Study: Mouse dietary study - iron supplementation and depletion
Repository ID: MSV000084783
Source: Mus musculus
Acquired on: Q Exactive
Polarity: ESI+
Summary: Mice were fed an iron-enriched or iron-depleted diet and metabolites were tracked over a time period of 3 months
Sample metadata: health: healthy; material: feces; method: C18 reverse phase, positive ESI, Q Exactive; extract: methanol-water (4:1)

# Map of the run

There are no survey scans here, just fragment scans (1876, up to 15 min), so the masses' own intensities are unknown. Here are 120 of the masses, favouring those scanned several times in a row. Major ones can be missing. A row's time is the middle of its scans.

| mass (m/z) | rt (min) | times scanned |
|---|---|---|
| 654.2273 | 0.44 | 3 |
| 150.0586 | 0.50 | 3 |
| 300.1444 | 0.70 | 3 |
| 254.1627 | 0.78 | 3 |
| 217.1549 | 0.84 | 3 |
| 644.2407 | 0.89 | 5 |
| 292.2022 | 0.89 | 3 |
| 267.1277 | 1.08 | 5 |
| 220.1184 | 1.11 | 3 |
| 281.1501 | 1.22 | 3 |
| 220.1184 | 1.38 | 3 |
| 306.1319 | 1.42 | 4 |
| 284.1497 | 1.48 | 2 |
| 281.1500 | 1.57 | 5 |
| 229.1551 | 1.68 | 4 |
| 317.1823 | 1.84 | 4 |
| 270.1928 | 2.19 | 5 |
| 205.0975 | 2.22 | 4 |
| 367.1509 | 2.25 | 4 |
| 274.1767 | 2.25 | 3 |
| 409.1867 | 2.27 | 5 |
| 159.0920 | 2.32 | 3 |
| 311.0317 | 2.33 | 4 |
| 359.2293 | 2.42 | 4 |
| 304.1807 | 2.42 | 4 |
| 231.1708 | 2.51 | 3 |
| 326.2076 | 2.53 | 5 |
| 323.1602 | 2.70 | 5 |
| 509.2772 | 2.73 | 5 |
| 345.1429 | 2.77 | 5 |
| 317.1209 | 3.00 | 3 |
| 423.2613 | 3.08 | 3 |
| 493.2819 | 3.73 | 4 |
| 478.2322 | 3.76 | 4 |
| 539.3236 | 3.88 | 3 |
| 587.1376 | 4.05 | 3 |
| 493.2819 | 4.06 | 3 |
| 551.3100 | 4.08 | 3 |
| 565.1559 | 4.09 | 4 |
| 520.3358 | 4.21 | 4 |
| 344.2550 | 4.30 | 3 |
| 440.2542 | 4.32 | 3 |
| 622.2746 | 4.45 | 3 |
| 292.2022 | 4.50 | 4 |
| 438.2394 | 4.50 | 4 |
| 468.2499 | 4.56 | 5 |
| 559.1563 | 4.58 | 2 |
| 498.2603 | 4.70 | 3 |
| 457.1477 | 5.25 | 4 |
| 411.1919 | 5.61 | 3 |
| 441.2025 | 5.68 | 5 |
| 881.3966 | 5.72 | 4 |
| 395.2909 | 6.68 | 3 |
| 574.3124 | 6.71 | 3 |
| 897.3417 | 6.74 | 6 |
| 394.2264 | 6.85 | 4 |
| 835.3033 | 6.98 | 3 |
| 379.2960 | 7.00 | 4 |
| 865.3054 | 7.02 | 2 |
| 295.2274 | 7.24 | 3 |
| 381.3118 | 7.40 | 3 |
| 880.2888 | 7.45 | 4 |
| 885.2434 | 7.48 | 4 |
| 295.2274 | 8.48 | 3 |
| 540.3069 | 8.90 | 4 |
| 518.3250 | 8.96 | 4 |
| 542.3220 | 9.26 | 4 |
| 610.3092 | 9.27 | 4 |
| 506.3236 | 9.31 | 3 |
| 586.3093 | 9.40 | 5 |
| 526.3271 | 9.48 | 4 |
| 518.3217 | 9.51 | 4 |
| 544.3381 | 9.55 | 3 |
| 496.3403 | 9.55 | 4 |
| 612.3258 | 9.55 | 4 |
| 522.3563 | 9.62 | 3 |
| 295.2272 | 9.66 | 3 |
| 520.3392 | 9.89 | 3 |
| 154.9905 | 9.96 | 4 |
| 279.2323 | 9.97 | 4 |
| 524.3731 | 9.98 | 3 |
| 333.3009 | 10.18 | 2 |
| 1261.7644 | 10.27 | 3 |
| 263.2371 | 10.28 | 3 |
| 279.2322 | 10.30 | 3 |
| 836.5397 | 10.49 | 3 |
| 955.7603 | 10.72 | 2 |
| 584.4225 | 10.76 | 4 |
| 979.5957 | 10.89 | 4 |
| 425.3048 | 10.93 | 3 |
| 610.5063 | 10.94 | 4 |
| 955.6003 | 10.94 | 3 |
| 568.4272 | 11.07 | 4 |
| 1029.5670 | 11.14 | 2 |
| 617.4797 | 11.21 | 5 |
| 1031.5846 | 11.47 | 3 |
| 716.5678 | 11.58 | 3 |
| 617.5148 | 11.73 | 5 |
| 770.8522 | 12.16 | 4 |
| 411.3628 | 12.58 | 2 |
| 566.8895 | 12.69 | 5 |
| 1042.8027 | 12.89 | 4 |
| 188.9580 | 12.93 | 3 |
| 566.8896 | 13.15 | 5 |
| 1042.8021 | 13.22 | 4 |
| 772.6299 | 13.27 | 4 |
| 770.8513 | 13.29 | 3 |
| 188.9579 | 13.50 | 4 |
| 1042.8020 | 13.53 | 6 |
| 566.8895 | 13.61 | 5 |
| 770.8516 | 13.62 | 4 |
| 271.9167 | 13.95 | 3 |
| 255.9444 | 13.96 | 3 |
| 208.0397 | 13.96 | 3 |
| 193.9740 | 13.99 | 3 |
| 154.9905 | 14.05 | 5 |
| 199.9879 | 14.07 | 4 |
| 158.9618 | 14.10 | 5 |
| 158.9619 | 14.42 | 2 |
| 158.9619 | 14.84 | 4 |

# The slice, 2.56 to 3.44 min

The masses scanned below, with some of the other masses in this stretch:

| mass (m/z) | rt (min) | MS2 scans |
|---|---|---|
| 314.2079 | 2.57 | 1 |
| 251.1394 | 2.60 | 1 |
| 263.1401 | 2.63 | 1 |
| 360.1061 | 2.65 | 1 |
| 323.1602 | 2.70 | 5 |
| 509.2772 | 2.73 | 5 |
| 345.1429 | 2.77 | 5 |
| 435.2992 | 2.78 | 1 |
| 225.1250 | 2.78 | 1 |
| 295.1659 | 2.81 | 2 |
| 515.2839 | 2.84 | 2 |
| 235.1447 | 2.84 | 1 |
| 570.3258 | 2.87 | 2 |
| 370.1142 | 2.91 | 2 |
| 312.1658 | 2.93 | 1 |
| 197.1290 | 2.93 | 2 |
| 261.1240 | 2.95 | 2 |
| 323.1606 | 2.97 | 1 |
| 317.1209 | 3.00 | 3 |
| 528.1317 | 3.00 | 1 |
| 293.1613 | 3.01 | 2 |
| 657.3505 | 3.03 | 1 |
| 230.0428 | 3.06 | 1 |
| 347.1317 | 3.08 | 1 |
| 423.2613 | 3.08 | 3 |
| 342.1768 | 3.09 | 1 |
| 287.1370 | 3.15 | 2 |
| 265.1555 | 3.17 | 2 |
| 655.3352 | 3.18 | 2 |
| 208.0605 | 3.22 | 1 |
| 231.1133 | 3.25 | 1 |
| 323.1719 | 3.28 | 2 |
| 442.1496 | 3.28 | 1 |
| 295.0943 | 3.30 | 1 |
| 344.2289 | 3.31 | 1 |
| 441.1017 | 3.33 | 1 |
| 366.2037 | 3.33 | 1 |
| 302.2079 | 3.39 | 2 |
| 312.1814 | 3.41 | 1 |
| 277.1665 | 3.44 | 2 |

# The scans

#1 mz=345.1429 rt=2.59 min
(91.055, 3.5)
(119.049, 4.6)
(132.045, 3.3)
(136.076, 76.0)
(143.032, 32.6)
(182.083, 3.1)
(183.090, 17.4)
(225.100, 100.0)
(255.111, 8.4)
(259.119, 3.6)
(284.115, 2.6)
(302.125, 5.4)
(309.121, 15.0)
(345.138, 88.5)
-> Precursor loses 2 H2O to 309.121, C6H10O5 to 183.090. Tentative formulas, best first: C16H22N2NaO5+, score 0.13.

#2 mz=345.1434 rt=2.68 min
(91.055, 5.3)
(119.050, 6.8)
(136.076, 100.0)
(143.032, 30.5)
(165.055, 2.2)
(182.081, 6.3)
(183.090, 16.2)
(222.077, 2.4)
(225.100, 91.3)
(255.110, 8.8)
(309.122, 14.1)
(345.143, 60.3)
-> C16H22N2NaO5+; most likely C16H22N2O5 as [M+Na]+. No structure assigned.
Annotated peaks:
  345.143 C16H22N2NaO5+ precursor
  225.100 C12H14N2NaO+
  183.090 C10H12N2Na+
  182.081 C9H12NO3+
  143.032 C4H8NaO4+
  136.076 C8H10NO+
  119.050 C8H7O+
  91.055 C7H7+
Candidates for C16H22N2O5 [M+Na]+, with the chance of each:
  O=CC(NCCc1c[nH]c2ccccc12)C(O)C(O)C(O)CO (in silico) (14%)
  NCCc1cn(C2OC(CO)C(O)C(O)C2O)c2ccccc12 (4%)
  something else (82%)

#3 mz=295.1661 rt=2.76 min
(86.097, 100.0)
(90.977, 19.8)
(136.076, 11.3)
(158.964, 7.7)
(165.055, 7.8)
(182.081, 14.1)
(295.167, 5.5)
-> [M+H]+ of C15H22N2O4; a weak lead is H-Leu-Tyr-OH, CC(C)CC(N)C(=O)NC(Cc1ccc(O)cc1)C(=O)O or something close to it. Likely class: Carboxylic acids and derivatives.
Annotated peaks:
  295.167 C15H23N2O4+ precursor
  182.081 C9H12NO3+
  165.055 C9H9O3+
  136.076 C8H10NO+
  86.097 C5H12N+

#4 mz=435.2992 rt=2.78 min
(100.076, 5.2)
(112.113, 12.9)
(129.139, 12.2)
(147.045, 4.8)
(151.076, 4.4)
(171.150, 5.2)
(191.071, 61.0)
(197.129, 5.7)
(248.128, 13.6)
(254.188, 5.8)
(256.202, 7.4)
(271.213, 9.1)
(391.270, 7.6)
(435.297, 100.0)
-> Tentative formulas, best first: C23H39N4O4+, score 0.50. Top candidate: [M+H]+ of C23H38N4O4. If C23H39N4O4+: assigned ions: 391.270 C21H35N4O3+, 271.213 C13H27N4O2+, 256.202 C13H26N3O2+, 254.188 C13H24N3O2+, 248.128 C14H18NO3+, 197.129 C10H17N2O2+, 191.071 C11H11O3+, 171.150 C9H19N2O+, 151.076 C9H11O2+, 147.045 C9H7O2+, 129.139 C7H17N2+, 112.113 C7H14N+, 100.076 C5H10NO+.

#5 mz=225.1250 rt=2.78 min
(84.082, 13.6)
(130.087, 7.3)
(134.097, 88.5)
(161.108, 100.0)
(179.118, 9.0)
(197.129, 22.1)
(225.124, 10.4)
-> Tentatively 2-amino-6-(2-formylpyrrol-1-yl)hexanoic acid, NC(CCCCn1cccc1C=O)C(=O)O (C11H16N2O3, [M+H]+). Likely class: Carboxylic acids and derivatives.
Annotated peaks:
  225.124 C11H17N2O3+ precursor
  197.129 C10H17N2O2+ loss of CO
  179.118 C10H15N2O+ loss of CH2O2
  161.108 C10H13N2+ loss of CH2O2 + H2O
  134.097 C9H12N+ loss of C2H5NO3
  130.087 C6H12NO2+ loss of C5H5NO
  84.082 C5H10N+
Candidates for C11H16N2O3 [M+H]+, with the chance of each:
  2-amino-6-(2-formylpyrrol-1-yl)hexanoic acid, NC(CCCCn1cccc1C=O)C(=O)O (53%)
  something else (47%)

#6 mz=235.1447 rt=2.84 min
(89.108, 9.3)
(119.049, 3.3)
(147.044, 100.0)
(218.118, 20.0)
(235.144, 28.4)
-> Likely Coumaroyl putrescin, NCCCCNC(=O)C=Cc1ccc(O)cc1 (C13H18N2O2, [M+H]+). Likely class: Cinnamic acids and derivatives.
Annotated peaks:
  235.144 C13H19N2O2+ precursor
  218.118 C13H16NO2+ loss of NH3
  147.044 C9H7O2+ coumaroyl acylium
  89.108 C4H13N2+
Candidates for C13H18N2O2 [M+H]+, with the chance of each:
  Coumaroyl putrescin, NCCCCNC(=O)C=Cc1ccc(O)cc1 (89%)
  something else (11%)

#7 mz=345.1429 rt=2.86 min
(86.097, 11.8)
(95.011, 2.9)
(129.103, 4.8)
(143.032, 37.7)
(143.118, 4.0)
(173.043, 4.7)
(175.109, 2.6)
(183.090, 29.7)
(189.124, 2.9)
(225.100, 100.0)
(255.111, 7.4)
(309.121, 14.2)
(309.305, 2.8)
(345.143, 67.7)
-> C16H22N2NaO5+; most likely C16H22N2O5 as [M+Na]+. No structure assigned.
Annotated peaks:
  345.143 C16H22N2NaO5+ precursor
  255.111 C13H16N2NaO2+ loss of C3H6O3
  225.100 C12H14N2NaO+
  183.090 C10H12N2Na+
  173.043 C5H10NaO5+
  143.118 C7H15N2O+
  143.032 C4H8NaO4+
  129.103 C6H13N2O+
  86.097 C5H12N+
Candidates for C16H22N2O5 [M+Na]+, with the chance of each:
  O=CC(NCCc1c[nH]c2ccccc12)C(O)C(O)C(O)CO (in silico) (14%)
  something else (86%)

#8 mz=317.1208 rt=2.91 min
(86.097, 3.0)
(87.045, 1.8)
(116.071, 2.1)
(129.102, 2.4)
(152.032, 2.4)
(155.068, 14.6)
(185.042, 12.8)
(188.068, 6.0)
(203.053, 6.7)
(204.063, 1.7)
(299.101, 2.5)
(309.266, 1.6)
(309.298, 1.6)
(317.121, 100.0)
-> Precursor loses C6H10O5 to 155.068. By mass alone: 116.071 C5H10NO2+, 87.045 C4H7O2+, 86.097 C5H12N+. Commonly read as 86.097 (leucine or isoleucine immonium), though other structures fit.

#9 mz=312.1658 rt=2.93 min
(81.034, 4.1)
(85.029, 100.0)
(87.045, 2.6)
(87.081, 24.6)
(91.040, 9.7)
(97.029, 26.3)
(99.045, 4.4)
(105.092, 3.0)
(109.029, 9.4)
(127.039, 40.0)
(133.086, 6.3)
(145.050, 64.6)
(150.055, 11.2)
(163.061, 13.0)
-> C12H26NO8+; most likely C12H22O8 as [M+NH4]+. No structure assigned.
Annotated peaks:
  163.061 C6H11O5+
  150.055 C8H8NO2+
  145.050 C6H9O4+
  133.086 C6H13O3+
  127.039 C6H7O3+
  109.029 C6H5O2+
  99.045 C5H7O2+
  97.029 C5H5O2+
  91.040 C3H7O3+
  87.081 C5H11O+
  85.029 C4H5O2+
  81.034 C5H5O+

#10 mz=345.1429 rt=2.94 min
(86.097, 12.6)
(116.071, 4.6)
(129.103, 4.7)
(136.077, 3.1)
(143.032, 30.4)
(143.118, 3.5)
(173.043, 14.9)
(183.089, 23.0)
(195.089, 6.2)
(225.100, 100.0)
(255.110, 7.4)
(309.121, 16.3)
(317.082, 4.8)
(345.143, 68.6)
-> C16H22N2NaO5+; most likely C16H22N2O5 as [M+Na]+. No structure assigned.
Annotated peaks:
  345.143 C16H22N2NaO5+ precursor
  255.110 C13H16N2NaO2+ loss of C3H6O3
  225.100 C12H14N2NaO+
  195.089 C11H12N2Na+
  183.089 C10H12N2Na+
  173.043 C5H10NaO5+
  143.032 C4H8NaO4+
  129.103 C6H13N2O+
  116.071 C5H10NO2+
  86.097 C5H12N+
Candidates for C16H22N2O5 [M+Na]+, with the chance of each:
  O=CC(NCCc1c[nH]c2ccccc12)C(O)C(O)C(O)CO (in silico) (14%)
  something else (86%)

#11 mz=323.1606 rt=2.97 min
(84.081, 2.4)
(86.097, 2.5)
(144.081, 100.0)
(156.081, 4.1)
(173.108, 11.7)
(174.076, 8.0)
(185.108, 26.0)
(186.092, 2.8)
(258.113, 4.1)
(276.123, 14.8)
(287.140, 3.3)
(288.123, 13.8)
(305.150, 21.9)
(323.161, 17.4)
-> C16H23N2O5+; most likely C16H22N2O5 as [M+H]+. No structure assigned.
Annotated peaks:
  323.161 C16H23N2O5+ precursor
  305.150 C16H21N2O4+ loss of H2O
  288.123 C16H18NO4+ loss of H2O + NH3
  276.123 C15H18NO4+ loss of CH5NO
  258.113 C15H16NO3+
  185.108 C12H13N2+
  174.076 C7H12NO4+
  173.108 C11H13N2+
  156.081 C11H10N+
  144.081 C10H10N+
Candidates for C16H22N2O5 [M+H]+, with the chance of each:
  OCC1OC(O)C(NCCc2c[nH]c3ccccc23)C(O)C1O (in silico) (7%)
  NCCc1cn(C2OC(CO)C(O)C(O)C2O)c2ccccc12 (6%)
  OCC1OC(NCCc2c[nH]c3ccccc23)C(O)C(O)C1O (in silico) (3%)
  something else (84%)

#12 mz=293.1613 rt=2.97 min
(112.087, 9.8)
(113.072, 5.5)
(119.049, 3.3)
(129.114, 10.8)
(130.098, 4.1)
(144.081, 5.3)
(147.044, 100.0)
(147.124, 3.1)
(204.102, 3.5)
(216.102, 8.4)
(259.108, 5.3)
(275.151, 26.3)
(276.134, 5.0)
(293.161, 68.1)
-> [M+H]+ of C14H20N4O3; a weak lead is N=C(N)NCC(O)CCNC(=O)C=Cc1ccc(O)cc1 or something close to it. Likely class: Cinnamic acids and derivatives.
Annotated peaks:
  293.161 C14H21N4O3+ precursor
  276.134 C14H18N3O3+ loss of NH3
  275.151 C14H19N4O2+ loss of H2O
  216.102 C13H14NO2+ loss of CH7N3O
  147.044 C9H7O2+
  144.081 C10H10N+
  130.098 C5H12N3O+
  129.114 C5H13N4+
  113.072 C5H9N2O+
  112.087 C5H10N3+
Candidates for C14H20N4O3 [M+H]+, with the chance of each:
  N=C(N)NCC(O)CCNC(=O)C=Cc1ccc(O)cc1 (34%)
  NC(N)=NCCC(O)CNC(=O)C=Cc1ccc(O)cc1 (16%)
  something else (50%)

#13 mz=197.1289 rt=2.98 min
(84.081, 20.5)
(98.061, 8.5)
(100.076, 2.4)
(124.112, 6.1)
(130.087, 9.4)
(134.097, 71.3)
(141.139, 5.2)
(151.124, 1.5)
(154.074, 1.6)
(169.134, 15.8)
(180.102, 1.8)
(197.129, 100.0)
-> Composition C10H17N2O2+; not identified further. Likely class: Carboxylic acids and derivatives.
Annotated peaks:
  197.129 C10H17N2O2+ precursor
  169.134 C9H17N2O+ loss of CO
  141.139 C8H17N2+ loss of C2O2
  134.097 C9H12N+ loss of CH5NO2
  130.087 C6H12NO2+ loss of C4H5N
  124.112 C8H14N+ loss of C2H3NO2
  98.061 C5H8NO+ loss of C5H9NO
  84.081 C5H10N+

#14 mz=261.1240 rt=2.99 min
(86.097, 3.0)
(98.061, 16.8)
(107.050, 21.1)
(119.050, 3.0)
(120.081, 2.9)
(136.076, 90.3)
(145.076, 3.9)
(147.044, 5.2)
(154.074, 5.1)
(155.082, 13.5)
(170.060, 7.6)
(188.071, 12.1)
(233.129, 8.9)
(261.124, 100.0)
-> C14H16N2O3, [M+H]+: cyclo(tyrosyl-prolyl) or an isomer (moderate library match). O=C1C(Cc2ccc(O)cc2)N=C(O)C2CCCN12. Belongs to Carboxylic acids and derivatives.
Annotated peaks:
  261.124 C14H17N2O3+ precursor
  233.129 C13H17N2O2+ loss of CO
  155.082 C7H11N2O2+
  147.044 C9H7O2+
  136.076 C8H10NO+
  119.050 C8H7O+
  107.050 C7H7O+
  98.061 C5H8NO+

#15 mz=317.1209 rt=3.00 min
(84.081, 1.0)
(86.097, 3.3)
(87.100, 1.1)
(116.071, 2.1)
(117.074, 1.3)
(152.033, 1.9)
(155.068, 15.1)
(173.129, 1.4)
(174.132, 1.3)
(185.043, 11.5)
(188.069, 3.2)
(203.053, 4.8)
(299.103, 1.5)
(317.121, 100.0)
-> Comes out with scan 9, and the two masses fit one molecule, C12H22O8, as [M+NH4]+ there and [M+Na]+ here. Without that clue: Precursor loses C6H10O5 to 155.068. By mass alone: 116.071 C5H10NO2+, 86.097 C5H12N+, 84.081 C5H10N+. Commonly read as 86.097 (leucine or isoleucine immonium), though other structures fit.

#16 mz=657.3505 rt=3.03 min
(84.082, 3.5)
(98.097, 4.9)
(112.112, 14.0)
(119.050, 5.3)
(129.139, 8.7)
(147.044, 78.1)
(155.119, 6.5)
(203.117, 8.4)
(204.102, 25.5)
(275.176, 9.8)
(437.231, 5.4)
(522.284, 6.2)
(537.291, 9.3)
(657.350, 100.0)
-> Tentative composition C34H49N4O9+.
Annotated peaks:
  657.350 C34H49N4O9+ precursor
  437.231 C22H33N2O7+
  275.176 C16H23N2O2+
  204.102 C12H14NO2+
  155.119 C8H15N2O+
  147.044 C9H7O2+
  129.139 C7H17N2+
  119.050 C8H7O+
  112.112 C7H14N+
  98.097 C6H12N+
  84.082 C5H10N+
Candidates for C34H48N4O9 [M+H]+, with the chance of each:
  O=C1CC(c2ccc(O)cc2)NCCCNCCCCN(C(=O)C=Cc2ccc(OC3OC(CO)C(O)C(O)C3O)cc2)CCCN1 (in silico) (11%)
  O=C1CC(c2ccc(OC3OC(CO)C(O)C(O)C3O)cc2)NCCCNCCCCN(C(=O)C=Cc2ccc(O)cc2)CCCN1 (in silico) (3%)
  something else (86%)

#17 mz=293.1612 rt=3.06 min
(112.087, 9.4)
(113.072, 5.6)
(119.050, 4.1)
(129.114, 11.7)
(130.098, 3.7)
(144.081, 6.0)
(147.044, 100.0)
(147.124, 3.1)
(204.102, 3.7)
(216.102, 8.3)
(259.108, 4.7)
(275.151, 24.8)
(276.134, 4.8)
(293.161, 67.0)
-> [M+H]+ of C14H20N4O3; a weak lead is N=C(N)NCC(O)CCNC(=O)C=Cc1ccc(O)cc1 or something close to it. Likely class: Cinnamic acids and derivatives.
Annotated peaks:
  293.161 C14H21N4O3+ precursor
  276.134 C14H18N3O3+ loss of NH3
  275.151 C14H19N4O2+ loss of H2O
  216.102 C13H14NO2+ loss of CH7N3O
  147.044 C9H7O2+
  144.081 C10H10N+
  129.114 C5H13N4+
  119.050 C8H7O+
  113.072 C5H9N2O+
  112.087 C5H10N3+
Candidates for C14H20N4O3 [M+H]+, with the chance of each:
  N=C(N)NCC(O)CCNC(=O)C=Cc1ccc(O)cc1 (34%)
  NC(N)=NCCC(O)CNC(=O)C=Cc1ccc(O)cc1 (16%)
  something else (50%)

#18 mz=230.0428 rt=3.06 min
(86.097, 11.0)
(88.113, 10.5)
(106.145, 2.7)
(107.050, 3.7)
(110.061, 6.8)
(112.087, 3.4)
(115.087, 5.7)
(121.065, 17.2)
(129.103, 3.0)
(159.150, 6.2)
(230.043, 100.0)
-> Composition C10H9NNaO4+; not identified further. Another ion of the same compound would help confirm this.

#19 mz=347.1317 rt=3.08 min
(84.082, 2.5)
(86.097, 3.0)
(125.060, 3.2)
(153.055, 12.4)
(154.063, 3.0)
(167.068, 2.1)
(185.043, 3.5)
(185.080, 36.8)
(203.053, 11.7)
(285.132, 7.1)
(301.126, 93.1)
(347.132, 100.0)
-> C13H24NaO9+; most likely C13H24O9 as [M+Na]+. No structure assigned. Likely class: Fatty Acyls. Another ion of the same compound would help confirm this.
Annotated peaks:
  347.132 C13H24NaO9+ precursor
  301.126 C12H22NaO7+ loss of CH2O2
  285.132 C12H22NaO6+ loss of CH2O3
  203.053 C6H12NaO6+
  153.055 C8H9O3+

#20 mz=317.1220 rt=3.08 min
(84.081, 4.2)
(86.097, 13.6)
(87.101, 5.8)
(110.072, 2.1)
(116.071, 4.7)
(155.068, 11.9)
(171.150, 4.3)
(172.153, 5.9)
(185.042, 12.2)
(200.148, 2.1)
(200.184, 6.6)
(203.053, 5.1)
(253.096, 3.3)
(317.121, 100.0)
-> Comes out with scan 9, and together they fit one molecule, C12H22O8, as [M+NH4]+ there and [M+Na]+ here. Going by this scan only: Precursor loses C6H10O5 to 155.068. By mass alone: 116.071 C5H10NO2+, 110.072 C5H8N3+, 86.097 C5H12N+, 84.081 C5H10N+. Commonly read as 110.072 (histidine immonium), 86.097 (leucine or isoleucine immonium), 84.081 (lysine or pipecolate immonium), though other structures fit.

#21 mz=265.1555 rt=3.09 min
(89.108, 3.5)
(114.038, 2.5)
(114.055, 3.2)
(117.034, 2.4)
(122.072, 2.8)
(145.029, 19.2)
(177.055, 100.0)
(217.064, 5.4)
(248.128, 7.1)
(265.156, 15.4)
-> Best structure, with high confidence: Feruloylputrescine, COc1cc(C=CC(=O)NCCCCN)ccc1O (C14H20N2O3, [M+H]+). Likely class: Cinnamic acids and derivatives.
Annotated peaks:
  265.156 C14H21N2O3+ precursor
  248.128 C14H18NO3+ loss of NH3
  177.055 C10H9O3+ feruloyl acylium
  145.029 C9H5O2+
Candidates for C14H20N2O3 [M+H]+, with the chance of each:
  Feruloylputrescine, COc1cc(C=CC(=O)NCCCCN)ccc1O (98%)
  something else (2%)

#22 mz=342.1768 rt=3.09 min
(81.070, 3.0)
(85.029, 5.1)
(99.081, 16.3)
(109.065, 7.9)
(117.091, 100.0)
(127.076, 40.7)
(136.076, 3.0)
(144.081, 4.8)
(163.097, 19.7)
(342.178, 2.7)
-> Elutes with scan 19, and the two masses fit one molecule, C13H24O9, as [M+Na]+ there and [M+NH4]+ here. The ion is then C13H28NO9+.
Annotated peaks:
  342.178 C13H28NO9+ precursor
  163.097 C7H15O4+
  127.076 C7H11O2+
  117.091 C6H13O2+
  109.065 C7H9O+
  99.081 C6H11O+
  85.029 C4H5O2+

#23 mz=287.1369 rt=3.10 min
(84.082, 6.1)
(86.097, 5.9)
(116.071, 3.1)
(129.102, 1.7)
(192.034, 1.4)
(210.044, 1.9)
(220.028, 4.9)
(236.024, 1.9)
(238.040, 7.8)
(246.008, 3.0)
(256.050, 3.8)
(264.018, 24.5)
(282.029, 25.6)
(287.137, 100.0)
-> Comes out with scan 21, and together they fit one molecule, C14H20N2O3, as [M+H]+ there and [M+Na]+ here. That would make the ion C14H20N2NaO3+.

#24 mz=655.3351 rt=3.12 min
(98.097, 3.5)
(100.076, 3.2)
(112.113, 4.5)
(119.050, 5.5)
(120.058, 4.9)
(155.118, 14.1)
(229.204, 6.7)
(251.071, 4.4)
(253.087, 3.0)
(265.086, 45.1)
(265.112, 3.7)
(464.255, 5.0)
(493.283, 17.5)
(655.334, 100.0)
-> C34H47N4O9+; most likely C34H46N4O9 as [M+H]+. No structure assigned.
Annotated peaks:
  655.334 C34H47N4O9+ precursor
  493.283 C28H37N4O4+
  464.255 C27H34N3O4+
  265.086 C17H13O3+
  253.087 C16H13O3+
  251.071 C16H11O3+
  229.204 C11H25N4O+
  155.118 C8H15N2O+
  120.058 C8H8O+•
  119.050 C8H7O+
  112.113 C7H14N+
  100.076 C5H10NO+
  98.097 C6H12N+

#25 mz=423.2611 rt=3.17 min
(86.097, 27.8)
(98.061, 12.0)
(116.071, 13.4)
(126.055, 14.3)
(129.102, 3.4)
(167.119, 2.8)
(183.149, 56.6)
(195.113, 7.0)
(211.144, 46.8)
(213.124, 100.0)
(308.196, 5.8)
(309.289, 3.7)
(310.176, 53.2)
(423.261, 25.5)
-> C21H35N4O5+; most likely C21H34N4O5 as [M+H]+. No structure assigned. Likely class: Polypeptides.
Annotated peaks:
  423.261 C21H35N4O5+ precursor
  310.176 C15H24N3O4+
  213.124 C10H17N2O3+
  211.144 C11H19N2O2+
  195.113 C10H15N2O2+
  183.149 C10H19N2O+
  126.055 C6H8NO2+
  116.071 C5H10NO2+
  98.061 C5H8NO+
  86.097 C5H12N+
Candidates for C21H34N4O5 [M+H]+, with the chance of each:
  CC(C)CC(N)C(=O)N1CCCC1C(=O)N1CCCC1C(=O)N1CCCC1C(=O)O (in silico) (12%)
  CCC(C)C(N)C(=O)N1CCCC1C(=O)N1CCCC1C(=O)N1CCCC1C(=O)O (in silico) (9%)
  something else (79%)

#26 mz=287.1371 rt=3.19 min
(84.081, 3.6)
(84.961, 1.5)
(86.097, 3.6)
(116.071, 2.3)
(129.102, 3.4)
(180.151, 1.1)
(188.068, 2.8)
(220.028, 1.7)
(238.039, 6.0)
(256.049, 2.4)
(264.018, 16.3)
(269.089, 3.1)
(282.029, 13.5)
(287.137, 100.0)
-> Elutes with scan 21, and together they fit one molecule, C14H20N2O3, as [M+H]+ there and [M+Na]+ here. The ion is then C14H20N2NaO3+.

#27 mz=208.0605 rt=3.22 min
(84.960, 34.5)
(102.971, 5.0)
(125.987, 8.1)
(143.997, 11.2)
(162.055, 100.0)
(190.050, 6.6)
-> C10H10NO4+; most likely C10H9NO4 as [M+H]+. No structure assigned. Likely class: Indoles and derivatives.
Annotated peaks:
  190.050 C10H8NO3+ loss of H2O
  162.055 C9H8NO2+ loss of CH2O2
Candidates for C10H9NO4 [M+H]+, with the chance of each:
  2-(6-hydroxy-2-oxo-1,3-dihydroindol-3-yl)acetic acid, O=C(O)CC1C(=O)Nc2cc(O)ccc21 (9%)
  2-(7-hydroxy-2-oxo-1,3-dihydroindol-3-yl)acetic acid, O=C(O)CC1C(=O)Nc2c(O)cccc21 (6%)
  2-(5-hydroxy-2-oxo-1,3-dihydroindol-3-yl)acetic acid, O=C(O)CC1C(=O)Nc2ccc(O)cc21 (in silico) (4%)
  2-(5,6-dihydroxy-1H-indol-3-yl)acetic acid, O=C(O)Cc1c[nH]c2cc(O)c(O)cc12 (3%)
  something else (78%)

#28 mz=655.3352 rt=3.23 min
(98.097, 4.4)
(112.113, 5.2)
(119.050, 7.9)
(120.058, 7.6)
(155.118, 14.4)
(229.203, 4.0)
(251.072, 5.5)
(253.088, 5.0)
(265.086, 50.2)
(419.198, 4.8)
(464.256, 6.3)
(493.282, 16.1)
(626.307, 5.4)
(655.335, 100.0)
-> C34H47N4O9+; most likely C34H46N4O9 as [M+H]+. No structure assigned.
Annotated peaks:
  655.335 C34H47N4O9+ precursor
  626.307 C33H44N3O9+ loss of CH3N
  464.256 C27H34N3O4+
  419.198 C25H27N2O4+
  265.086 C17H13O3+
  251.072 C16H11O3+
  229.203 C11H25N4O+
  155.118 C8H15N2O+
  120.058 C8H8O+•
  119.050 C8H7O+
  112.113 C7H14N+
  98.097 C6H12N+

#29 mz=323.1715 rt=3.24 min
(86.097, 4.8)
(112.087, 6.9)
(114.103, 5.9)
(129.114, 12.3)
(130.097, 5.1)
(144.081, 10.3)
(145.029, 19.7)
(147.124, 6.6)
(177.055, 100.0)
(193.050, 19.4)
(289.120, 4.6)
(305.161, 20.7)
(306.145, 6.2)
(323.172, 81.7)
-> C15H23N4O4+; most likely C15H22N4O4 as [M+H]+. No structure assigned. Likely class: Cinnamic acids and derivatives.
Annotated peaks:
  323.172 C15H23N4O4+ precursor
  306.145 C15H20N3O4+ loss of NH3
  305.161 C15H21N4O3+ loss of H2O
  193.050 C10H9O4+
  177.055 C10H9O3+
  147.124 C5H15N4O+
  145.029 C9H5O2+
  144.081 C10H10N+
  130.097 C5H12N3O+
  129.114 C5H13N4+
  114.103 C5H12N3+
  112.087 C5H10N3+
  86.097 C5H12N+

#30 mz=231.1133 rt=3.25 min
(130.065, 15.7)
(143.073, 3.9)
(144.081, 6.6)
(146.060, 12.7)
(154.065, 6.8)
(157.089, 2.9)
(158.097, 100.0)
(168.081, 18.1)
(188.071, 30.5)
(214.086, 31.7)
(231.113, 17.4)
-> [M+H]+ of Tetrahydroharman-3-carboxylic acid (C13H14N2O2); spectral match. CC1NC(C(=O)O)Cc2c1[nH]c1ccccc21. (Harmala alkaloids).
Annotated peaks:
  231.113 C13H15N2O2+ precursor
  214.086 C13H12NO2+ loss of NH3
  188.071 C11H10NO2+ loss of C2H5N
  168.081 C12H10N+ loss of CH5NO2
  158.097 C11H12N+ loss of C2H3NO2
  154.065 C11H8N+ loss of C2H7NO2
  146.060 C9H8NO+ loss of C4H7NO
  144.081 C10H10N+ loss of C3H5NO2
  130.065 C9H8N+ indolylmethyl (quinolinium)

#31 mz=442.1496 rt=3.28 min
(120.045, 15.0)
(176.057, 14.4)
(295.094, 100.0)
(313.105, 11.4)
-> Best structure, with high confidence: folic acid, Nc1nc(=O)c2nc(CNc3ccc(C(=O)NC(CCC(=O)O)C(=O)O)cc3)cnc2[nH]1 (C19H19N7O6, [M+H]+). Likely class: Carboxylic acids and derivatives.
Annotated peaks:
  313.105 C14H13N6O3+
  176.057 C7H6N5O+
  120.045 C7H6NO+
Candidates for C19H19N7O6 [M+H]+, with the chance of each:
  folic acid, Nc1nc(=O)c2nc(CNc3ccc(C(=O)NC(CCC(=O)O)C(=O)O)cc3)cnc2[nH]1 (98%)
  something else (2%)

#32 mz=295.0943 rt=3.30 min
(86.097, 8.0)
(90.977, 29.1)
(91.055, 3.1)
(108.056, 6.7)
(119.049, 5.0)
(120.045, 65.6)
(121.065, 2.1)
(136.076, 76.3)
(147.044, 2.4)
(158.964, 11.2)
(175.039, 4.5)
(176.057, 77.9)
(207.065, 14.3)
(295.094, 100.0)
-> Composition C14H11N6O2+; not identified further. Likely class: Pteridines and derivatives.
Annotated peaks:
  295.094 C14H11N6O2+ precursor
  176.057 C7H6N5O+
  120.045 C7H6NO+
  119.049 C8H7O+
  108.056 C5H6N3+
  91.055 C7H7+

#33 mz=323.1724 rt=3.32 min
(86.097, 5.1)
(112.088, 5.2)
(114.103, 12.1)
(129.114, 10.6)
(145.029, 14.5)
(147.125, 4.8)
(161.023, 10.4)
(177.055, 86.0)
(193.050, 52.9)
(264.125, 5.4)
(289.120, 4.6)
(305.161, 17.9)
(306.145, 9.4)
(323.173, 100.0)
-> C15H23N4O4+; most likely C15H22N4O4 as [M+H]+. No structure assigned. Likely class: Cinnamic acids and derivatives.
Annotated peaks:
  323.173 C15H23N4O4+ precursor
  306.145 C15H20N3O4+ loss of NH3
  305.161 C15H21N4O3+ loss of H2O
  264.125 C14H18NO4+ loss of CH5N3
  193.050 C10H9O4+
  177.055 C10H9O3+
  161.023 C9H5O3+
  147.125 C5H15N4O+
  145.029 C9H5O2+
  129.114 C5H13N4+
  114.103 C5H12N3+
  112.088 C5H10N3+
  86.097 C5H12N+

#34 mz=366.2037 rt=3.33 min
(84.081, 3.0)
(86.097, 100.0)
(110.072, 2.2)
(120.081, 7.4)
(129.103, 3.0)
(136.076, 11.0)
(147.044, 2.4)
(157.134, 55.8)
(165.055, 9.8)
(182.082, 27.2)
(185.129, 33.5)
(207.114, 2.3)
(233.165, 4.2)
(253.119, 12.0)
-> C18H28N3O5+; most likely C18H27N3O5 as [M+H]+. No structure assigned. Likely class: Polypeptides.
Annotated peaks:
  253.119 C12H17N2O4+
  185.129 C9H17N2O2+
  182.082 C9H12NO3+
  165.055 C9H9O3+
  157.134 C8H17N2O+
  136.076 C8H10NO+
  120.081 C8H10N+
  86.097 C5H12N+
Candidates for C18H27N3O5 [M+H]+, with the chance of each:
  Ile-Ala-Tyr, CCC(C)C(N)C(=O)NC(C)C(=O)NC(Cc1ccc(O)cc1)C(=O)O (17%)
  Ala-Ile-Tyr, CCC(C)C(NC(=O)C(C)N)C(=O)NC(Cc1ccc(O)cc1)C(=O)O (10%)
  Leu-Ala-Tyr, CC(C)CC(N)C(=O)NC(C)C(=O)NC(Cc1ccc(O)cc1)C(=O)O (6%)
  something else (67%)

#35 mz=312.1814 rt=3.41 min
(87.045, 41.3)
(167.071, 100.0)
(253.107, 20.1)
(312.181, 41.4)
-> C16H26NO5+; most likely C16H26NO5 as [M]+. No structure assigned.
Annotated peaks:
  312.181 C16H26NO5+ precursor
  253.107 C13H17O5+ loss of C3H9N
  167.071 C9H11O3+
  87.045 C4H7O2+

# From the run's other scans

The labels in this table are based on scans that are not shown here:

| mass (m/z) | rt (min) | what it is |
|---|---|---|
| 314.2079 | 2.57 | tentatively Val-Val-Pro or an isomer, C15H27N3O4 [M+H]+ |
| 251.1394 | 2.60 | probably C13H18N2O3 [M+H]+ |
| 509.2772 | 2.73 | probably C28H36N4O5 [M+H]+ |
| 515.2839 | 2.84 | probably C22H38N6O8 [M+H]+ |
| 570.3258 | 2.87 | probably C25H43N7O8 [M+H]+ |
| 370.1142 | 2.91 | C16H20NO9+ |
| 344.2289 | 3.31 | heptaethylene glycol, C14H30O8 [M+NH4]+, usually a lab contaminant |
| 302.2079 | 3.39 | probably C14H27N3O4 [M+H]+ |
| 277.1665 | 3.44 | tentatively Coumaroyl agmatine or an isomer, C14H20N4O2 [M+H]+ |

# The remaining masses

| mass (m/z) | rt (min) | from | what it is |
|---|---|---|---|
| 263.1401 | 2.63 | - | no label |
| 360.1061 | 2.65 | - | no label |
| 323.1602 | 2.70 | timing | probably [M+H]+ of the molecule that gives 345.1429 (C16H22N2O5) |
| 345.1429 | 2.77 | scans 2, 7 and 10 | probably C16H22N2O5 [M+Na]+ |
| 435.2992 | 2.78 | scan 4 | no label |
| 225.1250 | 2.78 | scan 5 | tentatively 2-amino-6-(2-formylpyrrol-1-yl)hexanoic acid, C11H16N2O3 [M+H]+ |
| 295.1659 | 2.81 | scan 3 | tentatively H-Leu-Tyr-OH or an isomer, C15H22N2O4 [M+H]+ |
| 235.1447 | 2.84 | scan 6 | likely Coumaroyl putrescin, C13H18N2O2 [M+H]+ |
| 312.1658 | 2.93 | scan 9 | probably C12H22O8 [M+NH4]+ |
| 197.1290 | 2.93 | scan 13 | C10H17N2O2+ |
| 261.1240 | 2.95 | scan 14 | tentatively cyclo(tyrosyl-prolyl) or an isomer, C14H16N2O3 [M+H]+ |
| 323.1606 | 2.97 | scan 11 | probably C16H22N2O5 [M+H]+ |
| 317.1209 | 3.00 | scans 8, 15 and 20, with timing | probably [M+Na]+ of the molecule that gives 312.1658 (C12H22O8) |
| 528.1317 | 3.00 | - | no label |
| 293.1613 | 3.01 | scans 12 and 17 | tentatively N=C(N)NCC(O)CCNC(=O)C=Cc1ccc(O)cc1 or an isomer, C14H20N4O3 [M+H]+ |
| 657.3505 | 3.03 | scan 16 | tentatively C34H49N4O9+ |
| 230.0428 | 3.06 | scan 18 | probably C10H9NNaO4+ |
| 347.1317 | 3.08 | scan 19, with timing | probably [M+Na]+ of the molecule that gives 342.1768 (C13H24O9) |
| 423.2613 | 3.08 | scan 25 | probably C21H34N4O5 [M+H]+ |
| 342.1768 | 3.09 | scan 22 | probably C13H24O9 [M+NH4]+ |
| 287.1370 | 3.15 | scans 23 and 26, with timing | probably [M+Na]+ of the molecule that gives 265.1555 (Feruloylputrescine) |
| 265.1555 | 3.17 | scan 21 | Feruloylputrescine, C14H20N2O3 [M+H]+ |
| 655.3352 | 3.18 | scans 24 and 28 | probably C34H46N4O9 [M+H]+ |
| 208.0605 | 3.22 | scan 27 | probably C10H9NO4 [M+H]+ |
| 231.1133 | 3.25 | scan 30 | putatively Tetrahydroharman-3-carboxylic acid, C13H14N2O2 [M+H]+ |
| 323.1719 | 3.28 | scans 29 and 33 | probably C15H22N4O4 [M+H]+ |
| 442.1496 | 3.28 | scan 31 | folic acid, C19H19N7O6 [M+H]+ |
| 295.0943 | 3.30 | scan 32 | C14H11N6O2+ |
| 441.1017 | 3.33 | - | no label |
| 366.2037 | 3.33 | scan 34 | probably C18H27N3O5 [M+H]+ |
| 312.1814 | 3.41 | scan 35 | probably C16H26NO5 [M]+ |

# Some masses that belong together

- At 2.77 min, 2 masses probably come from one molecule, C16H22N2O5: 345.1429 [M+Na]+ and 323.1602 [M+H]+.
- At 2.93 min, 2 masses probably come from one molecule, C12H22O8: 312.1658 [M+NH4]+ and 317.1209 [M+Na]+.
- At 3.09 min, 2 masses probably come from one molecule, C13H24O9: 342.1768 [M+NH4]+ and 347.1317 [M+Na]+.
- At 3.17 min, 2 masses probably come from one molecule, Feruloylputrescine (C14H20N2O3): 265.1555 [M+H]+ and 287.1370 [M+Na]+.